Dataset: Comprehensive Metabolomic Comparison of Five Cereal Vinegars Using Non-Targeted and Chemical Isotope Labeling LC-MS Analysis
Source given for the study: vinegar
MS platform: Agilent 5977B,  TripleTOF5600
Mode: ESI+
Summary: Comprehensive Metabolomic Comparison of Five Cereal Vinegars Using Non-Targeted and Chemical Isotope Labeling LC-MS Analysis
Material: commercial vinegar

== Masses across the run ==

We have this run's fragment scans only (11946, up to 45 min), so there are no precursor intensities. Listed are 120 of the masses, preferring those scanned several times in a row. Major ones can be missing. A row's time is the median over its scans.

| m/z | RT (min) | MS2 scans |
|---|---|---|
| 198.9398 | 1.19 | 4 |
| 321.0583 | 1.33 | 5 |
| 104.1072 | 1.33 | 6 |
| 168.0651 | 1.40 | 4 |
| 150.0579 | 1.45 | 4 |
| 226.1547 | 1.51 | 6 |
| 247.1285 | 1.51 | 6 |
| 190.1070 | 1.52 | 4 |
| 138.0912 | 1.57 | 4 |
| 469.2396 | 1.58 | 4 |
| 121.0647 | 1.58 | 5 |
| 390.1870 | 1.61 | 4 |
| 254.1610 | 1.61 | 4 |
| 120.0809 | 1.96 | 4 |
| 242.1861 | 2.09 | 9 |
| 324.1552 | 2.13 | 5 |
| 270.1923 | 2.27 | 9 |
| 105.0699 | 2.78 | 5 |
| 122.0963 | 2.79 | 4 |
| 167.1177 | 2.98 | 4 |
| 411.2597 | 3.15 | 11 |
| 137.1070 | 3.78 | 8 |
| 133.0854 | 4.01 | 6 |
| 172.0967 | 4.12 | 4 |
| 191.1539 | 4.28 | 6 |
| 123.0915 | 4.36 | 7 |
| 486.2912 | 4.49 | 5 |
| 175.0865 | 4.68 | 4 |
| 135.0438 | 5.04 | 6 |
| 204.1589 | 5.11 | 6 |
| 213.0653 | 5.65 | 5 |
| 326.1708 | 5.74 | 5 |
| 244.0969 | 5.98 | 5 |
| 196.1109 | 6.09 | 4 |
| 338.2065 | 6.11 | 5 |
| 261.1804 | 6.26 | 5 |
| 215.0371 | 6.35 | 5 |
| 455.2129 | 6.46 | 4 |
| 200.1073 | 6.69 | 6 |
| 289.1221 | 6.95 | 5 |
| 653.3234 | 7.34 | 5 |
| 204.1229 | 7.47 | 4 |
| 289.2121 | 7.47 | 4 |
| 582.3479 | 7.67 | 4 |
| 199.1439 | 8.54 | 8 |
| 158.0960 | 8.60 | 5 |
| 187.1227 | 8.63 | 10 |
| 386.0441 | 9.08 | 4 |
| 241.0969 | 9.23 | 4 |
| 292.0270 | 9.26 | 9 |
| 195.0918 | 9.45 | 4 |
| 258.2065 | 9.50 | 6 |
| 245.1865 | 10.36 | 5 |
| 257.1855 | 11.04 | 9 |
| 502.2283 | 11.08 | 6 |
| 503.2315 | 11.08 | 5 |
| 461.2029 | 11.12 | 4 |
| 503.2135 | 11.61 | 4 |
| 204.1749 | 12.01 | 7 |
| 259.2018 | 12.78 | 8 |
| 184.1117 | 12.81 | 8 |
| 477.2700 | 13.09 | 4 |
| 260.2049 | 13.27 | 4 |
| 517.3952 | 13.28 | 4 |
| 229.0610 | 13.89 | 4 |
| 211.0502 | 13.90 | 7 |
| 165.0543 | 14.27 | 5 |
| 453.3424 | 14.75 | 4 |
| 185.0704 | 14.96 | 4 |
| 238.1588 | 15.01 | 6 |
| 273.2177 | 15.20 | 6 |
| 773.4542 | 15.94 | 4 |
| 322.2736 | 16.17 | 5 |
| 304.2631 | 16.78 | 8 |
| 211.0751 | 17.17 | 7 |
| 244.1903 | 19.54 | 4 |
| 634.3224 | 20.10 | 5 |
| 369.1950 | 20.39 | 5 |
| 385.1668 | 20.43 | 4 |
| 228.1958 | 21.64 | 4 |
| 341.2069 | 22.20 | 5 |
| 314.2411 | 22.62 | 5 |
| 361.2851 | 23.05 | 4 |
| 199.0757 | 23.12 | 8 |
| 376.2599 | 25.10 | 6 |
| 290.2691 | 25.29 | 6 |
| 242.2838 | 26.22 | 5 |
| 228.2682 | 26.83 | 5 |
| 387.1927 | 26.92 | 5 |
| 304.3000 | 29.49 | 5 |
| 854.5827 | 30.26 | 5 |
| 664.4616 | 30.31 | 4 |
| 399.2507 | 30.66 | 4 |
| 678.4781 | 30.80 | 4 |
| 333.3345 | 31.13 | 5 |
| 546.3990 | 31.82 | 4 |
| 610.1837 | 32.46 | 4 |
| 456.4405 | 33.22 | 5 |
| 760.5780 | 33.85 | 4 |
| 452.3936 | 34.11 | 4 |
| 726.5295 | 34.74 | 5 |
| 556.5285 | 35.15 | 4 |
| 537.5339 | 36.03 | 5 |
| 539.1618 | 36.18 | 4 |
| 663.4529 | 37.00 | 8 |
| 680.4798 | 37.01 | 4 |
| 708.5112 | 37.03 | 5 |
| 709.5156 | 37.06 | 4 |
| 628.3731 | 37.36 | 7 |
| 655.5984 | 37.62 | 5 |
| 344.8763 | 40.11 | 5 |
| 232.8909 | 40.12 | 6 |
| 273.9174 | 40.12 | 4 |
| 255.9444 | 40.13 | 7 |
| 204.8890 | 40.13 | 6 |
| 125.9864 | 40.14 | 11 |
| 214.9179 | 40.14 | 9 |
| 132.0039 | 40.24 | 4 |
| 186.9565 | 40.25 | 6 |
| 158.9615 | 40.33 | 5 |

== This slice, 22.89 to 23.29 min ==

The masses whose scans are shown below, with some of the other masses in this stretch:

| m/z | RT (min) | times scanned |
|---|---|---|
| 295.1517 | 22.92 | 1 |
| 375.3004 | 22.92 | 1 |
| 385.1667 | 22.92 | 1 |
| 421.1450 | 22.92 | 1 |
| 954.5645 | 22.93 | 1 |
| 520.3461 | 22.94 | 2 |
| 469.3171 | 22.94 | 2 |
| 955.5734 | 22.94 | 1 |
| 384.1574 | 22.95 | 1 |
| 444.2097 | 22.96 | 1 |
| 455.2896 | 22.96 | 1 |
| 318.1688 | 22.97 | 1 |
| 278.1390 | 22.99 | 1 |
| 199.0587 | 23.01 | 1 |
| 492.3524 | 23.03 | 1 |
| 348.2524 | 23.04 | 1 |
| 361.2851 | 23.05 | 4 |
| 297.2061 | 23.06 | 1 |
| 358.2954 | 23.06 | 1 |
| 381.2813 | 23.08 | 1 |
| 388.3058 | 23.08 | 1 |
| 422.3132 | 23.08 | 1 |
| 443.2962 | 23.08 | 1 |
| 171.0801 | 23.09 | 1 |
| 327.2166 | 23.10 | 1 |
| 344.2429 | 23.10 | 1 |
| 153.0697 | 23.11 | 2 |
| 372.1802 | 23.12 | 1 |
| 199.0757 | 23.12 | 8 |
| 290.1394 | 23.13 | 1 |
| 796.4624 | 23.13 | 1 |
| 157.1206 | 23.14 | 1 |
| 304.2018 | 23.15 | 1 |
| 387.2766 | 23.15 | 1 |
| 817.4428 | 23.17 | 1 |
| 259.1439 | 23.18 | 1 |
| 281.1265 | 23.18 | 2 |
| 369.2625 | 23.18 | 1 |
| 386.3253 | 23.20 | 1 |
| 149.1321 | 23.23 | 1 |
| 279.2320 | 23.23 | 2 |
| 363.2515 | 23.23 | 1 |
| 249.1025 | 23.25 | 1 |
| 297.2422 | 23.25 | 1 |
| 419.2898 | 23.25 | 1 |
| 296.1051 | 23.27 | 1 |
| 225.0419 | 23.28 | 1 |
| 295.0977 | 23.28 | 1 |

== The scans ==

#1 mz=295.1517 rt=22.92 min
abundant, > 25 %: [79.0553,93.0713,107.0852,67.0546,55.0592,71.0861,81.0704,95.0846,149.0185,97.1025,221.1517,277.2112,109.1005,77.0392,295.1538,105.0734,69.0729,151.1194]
Ion formula probably C16H23O5+. This spectrum alone may not be enough to confirm it.

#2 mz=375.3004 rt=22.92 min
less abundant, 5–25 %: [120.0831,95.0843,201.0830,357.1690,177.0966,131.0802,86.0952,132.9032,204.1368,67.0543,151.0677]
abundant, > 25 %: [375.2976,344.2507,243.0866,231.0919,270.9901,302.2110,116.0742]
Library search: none. No formula scored well. Small ions: 67.0543 C5H7+.

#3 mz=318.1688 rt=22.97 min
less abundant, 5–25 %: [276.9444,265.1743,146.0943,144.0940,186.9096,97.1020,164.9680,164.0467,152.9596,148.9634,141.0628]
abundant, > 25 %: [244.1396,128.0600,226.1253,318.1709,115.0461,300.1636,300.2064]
Ion formula probably C18H24NO4+. Some main peaks are unassigned, so the spectrum may be mixed.

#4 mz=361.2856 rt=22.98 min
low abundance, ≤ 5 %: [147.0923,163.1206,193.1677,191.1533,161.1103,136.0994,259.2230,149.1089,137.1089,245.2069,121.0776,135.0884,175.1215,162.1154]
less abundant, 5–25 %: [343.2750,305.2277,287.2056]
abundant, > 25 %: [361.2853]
Ion formula probably C22H37N2O2+. This scan alone may not settle the call.

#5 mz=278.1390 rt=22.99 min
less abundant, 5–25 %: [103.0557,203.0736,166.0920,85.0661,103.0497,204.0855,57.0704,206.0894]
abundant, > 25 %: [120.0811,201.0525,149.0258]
Assigned product ions: 120.0811 C8H10N+, 85.0661 C5H9O+. Ion formula probably C15H20NO4+.
Chance of each structure for C15H19NO4 [M+H]+:
  2-(5-oxohexanoylamino)-3-phenylpropanoic acid, CC(=O)CCCC(=O)NC(Cc1ccccc1)C(=O)O, p=16%
  something else, p=84%

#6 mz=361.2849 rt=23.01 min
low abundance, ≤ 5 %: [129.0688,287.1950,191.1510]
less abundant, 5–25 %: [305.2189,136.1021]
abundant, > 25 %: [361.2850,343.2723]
Ion formula probably C22H37N2O2+. This scan alone may not settle the call.

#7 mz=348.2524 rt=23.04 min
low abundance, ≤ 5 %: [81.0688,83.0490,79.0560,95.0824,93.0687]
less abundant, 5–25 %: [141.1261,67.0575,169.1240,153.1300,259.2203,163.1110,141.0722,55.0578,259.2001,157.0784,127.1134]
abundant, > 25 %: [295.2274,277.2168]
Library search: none. Formula candidates: C21H34NO3+ 0.70. If right, neutral C21H33NO3, [M+H]+. Under C21H34NO3+: assigned product ions: 295.2274 C18H31O3+, 277.2168 C18H29O2+, 169.1240 C10H17O2+.

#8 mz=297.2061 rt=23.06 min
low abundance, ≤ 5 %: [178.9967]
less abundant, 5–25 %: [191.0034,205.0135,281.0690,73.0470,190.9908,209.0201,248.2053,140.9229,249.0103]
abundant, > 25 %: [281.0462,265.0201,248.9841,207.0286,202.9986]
Reads as siloxane background ion.

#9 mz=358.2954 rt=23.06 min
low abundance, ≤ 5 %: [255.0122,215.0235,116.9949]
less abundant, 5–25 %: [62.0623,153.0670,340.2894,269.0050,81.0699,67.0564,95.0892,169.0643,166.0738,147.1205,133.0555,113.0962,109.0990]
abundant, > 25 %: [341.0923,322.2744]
Ion formula probably C20H40NO4+. Some main peaks are unassigned, so the spectrum may be mixed.

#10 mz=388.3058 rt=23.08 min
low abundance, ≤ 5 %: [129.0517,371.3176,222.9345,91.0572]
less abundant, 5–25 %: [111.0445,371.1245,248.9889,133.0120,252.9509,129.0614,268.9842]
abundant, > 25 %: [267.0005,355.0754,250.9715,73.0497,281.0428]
Reads as siloxane background ion.

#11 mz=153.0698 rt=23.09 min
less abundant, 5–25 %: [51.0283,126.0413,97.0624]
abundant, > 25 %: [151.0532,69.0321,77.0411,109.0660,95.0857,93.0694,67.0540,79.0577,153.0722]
Ion formula probably C12H9+.

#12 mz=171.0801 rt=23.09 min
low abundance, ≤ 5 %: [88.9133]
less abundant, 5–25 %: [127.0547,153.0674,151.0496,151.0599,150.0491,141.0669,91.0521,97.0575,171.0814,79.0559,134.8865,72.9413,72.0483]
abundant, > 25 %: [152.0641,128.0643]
The ion is C12H11O+. This scan alone may not settle the call. Some main peaks are unassigned, so the spectrum may be mixed.

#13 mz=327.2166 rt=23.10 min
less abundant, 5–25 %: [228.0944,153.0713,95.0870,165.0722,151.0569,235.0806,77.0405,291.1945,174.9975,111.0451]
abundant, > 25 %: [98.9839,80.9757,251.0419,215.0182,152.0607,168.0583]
Ion formula probably C18H31O5+. Another ion of the same compound would help confirm this. Some main peaks are unassigned, so the spectrum may be mixed.

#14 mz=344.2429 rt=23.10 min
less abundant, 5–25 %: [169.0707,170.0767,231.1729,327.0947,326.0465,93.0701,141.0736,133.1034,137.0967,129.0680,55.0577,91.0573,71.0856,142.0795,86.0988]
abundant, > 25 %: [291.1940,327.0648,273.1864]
Ion formula probably C18H34NO5+.

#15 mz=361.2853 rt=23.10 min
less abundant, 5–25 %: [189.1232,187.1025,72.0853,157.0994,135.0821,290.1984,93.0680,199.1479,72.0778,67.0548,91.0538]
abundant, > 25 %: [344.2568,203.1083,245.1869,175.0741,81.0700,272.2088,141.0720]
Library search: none. No formula scored well. Small ions: 91.0538 C7H7+, 81.0700 C6H9+, 67.0548 C5H7+.

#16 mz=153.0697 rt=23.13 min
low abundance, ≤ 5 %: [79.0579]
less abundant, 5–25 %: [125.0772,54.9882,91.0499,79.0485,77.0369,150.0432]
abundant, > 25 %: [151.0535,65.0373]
The ion is C12H9+.

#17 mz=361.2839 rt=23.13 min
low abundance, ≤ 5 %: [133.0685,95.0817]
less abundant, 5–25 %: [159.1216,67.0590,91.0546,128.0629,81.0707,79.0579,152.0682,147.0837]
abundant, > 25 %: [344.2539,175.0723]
The ion is C22H37N2O2+. This scan alone may not settle the call.

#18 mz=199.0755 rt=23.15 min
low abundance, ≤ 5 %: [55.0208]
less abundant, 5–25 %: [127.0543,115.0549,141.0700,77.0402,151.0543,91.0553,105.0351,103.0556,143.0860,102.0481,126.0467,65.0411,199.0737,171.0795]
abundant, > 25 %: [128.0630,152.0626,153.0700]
Assigned ions: 153.0700 C12H9+, 141.0700 C11H9+, 127.0543 C10H7+, 115.0549 C9H7+. The ion is C13H11O2+.

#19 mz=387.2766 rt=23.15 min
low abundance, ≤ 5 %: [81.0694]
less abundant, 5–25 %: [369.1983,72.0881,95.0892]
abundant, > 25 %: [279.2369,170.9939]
Ion formula probably C21H39O6+. This scan alone may not settle the call. Some main peaks are unassigned, so the spectrum may be mixed.

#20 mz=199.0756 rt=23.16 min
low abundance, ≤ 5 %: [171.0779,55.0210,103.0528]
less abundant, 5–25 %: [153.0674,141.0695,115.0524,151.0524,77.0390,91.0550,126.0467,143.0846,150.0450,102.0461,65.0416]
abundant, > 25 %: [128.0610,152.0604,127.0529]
The ion is C13H11O2+. This scan alone may not settle the call.

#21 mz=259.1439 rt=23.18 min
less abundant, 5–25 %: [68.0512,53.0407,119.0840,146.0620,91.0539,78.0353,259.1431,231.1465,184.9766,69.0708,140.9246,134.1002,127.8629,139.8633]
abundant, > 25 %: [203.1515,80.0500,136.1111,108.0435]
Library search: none. No formula scored well. Small ions: 91.0539 C7H7+, 80.0500 C5H6N+, 69.0708 C5H9+.

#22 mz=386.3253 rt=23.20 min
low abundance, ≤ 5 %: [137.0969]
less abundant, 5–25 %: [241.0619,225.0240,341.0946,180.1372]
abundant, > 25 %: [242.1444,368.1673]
Ion formula probably C22H44NO4+. Some main peaks are unassigned, so the spectrum may be mixed.

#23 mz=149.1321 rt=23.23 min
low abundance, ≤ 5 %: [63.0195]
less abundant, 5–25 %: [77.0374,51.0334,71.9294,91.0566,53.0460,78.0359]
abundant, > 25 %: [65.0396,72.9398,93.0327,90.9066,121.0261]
Ion formula probably C11H17+. This spectrum alone may not be enough to confirm it. Some main peaks are unassigned, so the spectrum may be mixed.

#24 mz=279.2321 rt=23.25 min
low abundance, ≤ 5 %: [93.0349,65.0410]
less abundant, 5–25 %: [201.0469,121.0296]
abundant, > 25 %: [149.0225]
Ion formula probably C18H31O2+. This spectrum alone may not be enough to confirm it. Some main peaks are unassigned, so the spectrum may be mixed.

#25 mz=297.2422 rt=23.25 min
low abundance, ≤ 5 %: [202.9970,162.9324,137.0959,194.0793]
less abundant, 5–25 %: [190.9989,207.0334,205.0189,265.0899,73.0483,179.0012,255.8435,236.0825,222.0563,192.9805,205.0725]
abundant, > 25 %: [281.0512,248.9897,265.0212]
Reads as siloxane background ion.

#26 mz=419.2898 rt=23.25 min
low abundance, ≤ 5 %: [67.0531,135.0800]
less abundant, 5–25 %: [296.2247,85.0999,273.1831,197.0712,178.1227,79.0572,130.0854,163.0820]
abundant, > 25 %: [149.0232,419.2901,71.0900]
Ion formula probably C24H39N2O4+.

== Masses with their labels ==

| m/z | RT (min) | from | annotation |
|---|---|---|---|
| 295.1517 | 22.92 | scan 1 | tentatively C16H23O5+ |
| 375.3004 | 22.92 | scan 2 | unassigned |
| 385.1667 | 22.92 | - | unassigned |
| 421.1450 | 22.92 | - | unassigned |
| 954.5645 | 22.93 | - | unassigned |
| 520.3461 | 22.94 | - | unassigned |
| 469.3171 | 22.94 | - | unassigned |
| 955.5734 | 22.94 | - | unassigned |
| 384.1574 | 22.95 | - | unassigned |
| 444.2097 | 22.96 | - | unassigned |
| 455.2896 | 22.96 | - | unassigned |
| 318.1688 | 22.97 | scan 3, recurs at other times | tentatively C18H24NO4+ (the spectrum may be mixed) (perhaps background, or a peak's tail) |
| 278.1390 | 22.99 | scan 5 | tentatively C15H20NO4+ |
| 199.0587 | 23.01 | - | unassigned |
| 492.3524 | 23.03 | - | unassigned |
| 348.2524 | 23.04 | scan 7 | unassigned |
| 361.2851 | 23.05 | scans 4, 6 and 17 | tentatively C22H37N2O2+ |
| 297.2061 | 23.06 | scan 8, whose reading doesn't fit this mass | unassigned |
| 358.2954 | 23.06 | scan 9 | tentatively C20H40NO4+ (the spectrum may be mixed) |
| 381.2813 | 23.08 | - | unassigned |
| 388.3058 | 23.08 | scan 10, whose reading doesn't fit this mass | unassigned |
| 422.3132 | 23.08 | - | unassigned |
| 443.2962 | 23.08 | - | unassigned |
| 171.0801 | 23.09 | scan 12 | probably C12H11O+ (the spectrum may be mixed) |
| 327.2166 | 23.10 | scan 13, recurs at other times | tentatively C18H31O5+ (the spectrum may be mixed) (perhaps background, or a peak's tail) |
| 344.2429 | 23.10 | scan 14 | tentatively C18H34NO5+ |
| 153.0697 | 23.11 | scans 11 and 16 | tentatively C12H9+ |
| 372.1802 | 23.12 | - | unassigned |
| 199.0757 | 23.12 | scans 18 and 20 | C13H11O2+ |
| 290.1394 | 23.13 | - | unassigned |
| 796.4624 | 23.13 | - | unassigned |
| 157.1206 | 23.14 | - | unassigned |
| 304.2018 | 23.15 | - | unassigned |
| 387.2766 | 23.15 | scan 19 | tentatively C21H39O6+ (the spectrum may be mixed) |
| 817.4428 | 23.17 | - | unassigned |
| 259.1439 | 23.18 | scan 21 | unassigned |
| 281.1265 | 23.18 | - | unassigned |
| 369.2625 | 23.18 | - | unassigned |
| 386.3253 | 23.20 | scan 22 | tentatively C22H44NO4+ (the spectrum may be mixed) |
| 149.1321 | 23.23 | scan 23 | tentatively C11H17+ (the spectrum may be mixed) |
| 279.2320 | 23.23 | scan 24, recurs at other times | tentatively C18H31O2+ (the spectrum may be mixed) (perhaps background, or a peak's tail) |
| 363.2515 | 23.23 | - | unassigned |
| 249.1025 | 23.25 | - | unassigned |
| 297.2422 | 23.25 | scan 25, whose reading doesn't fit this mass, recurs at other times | unassigned (perhaps background, or a peak's tail) |
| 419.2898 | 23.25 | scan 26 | tentatively C24H39N2O4+ |
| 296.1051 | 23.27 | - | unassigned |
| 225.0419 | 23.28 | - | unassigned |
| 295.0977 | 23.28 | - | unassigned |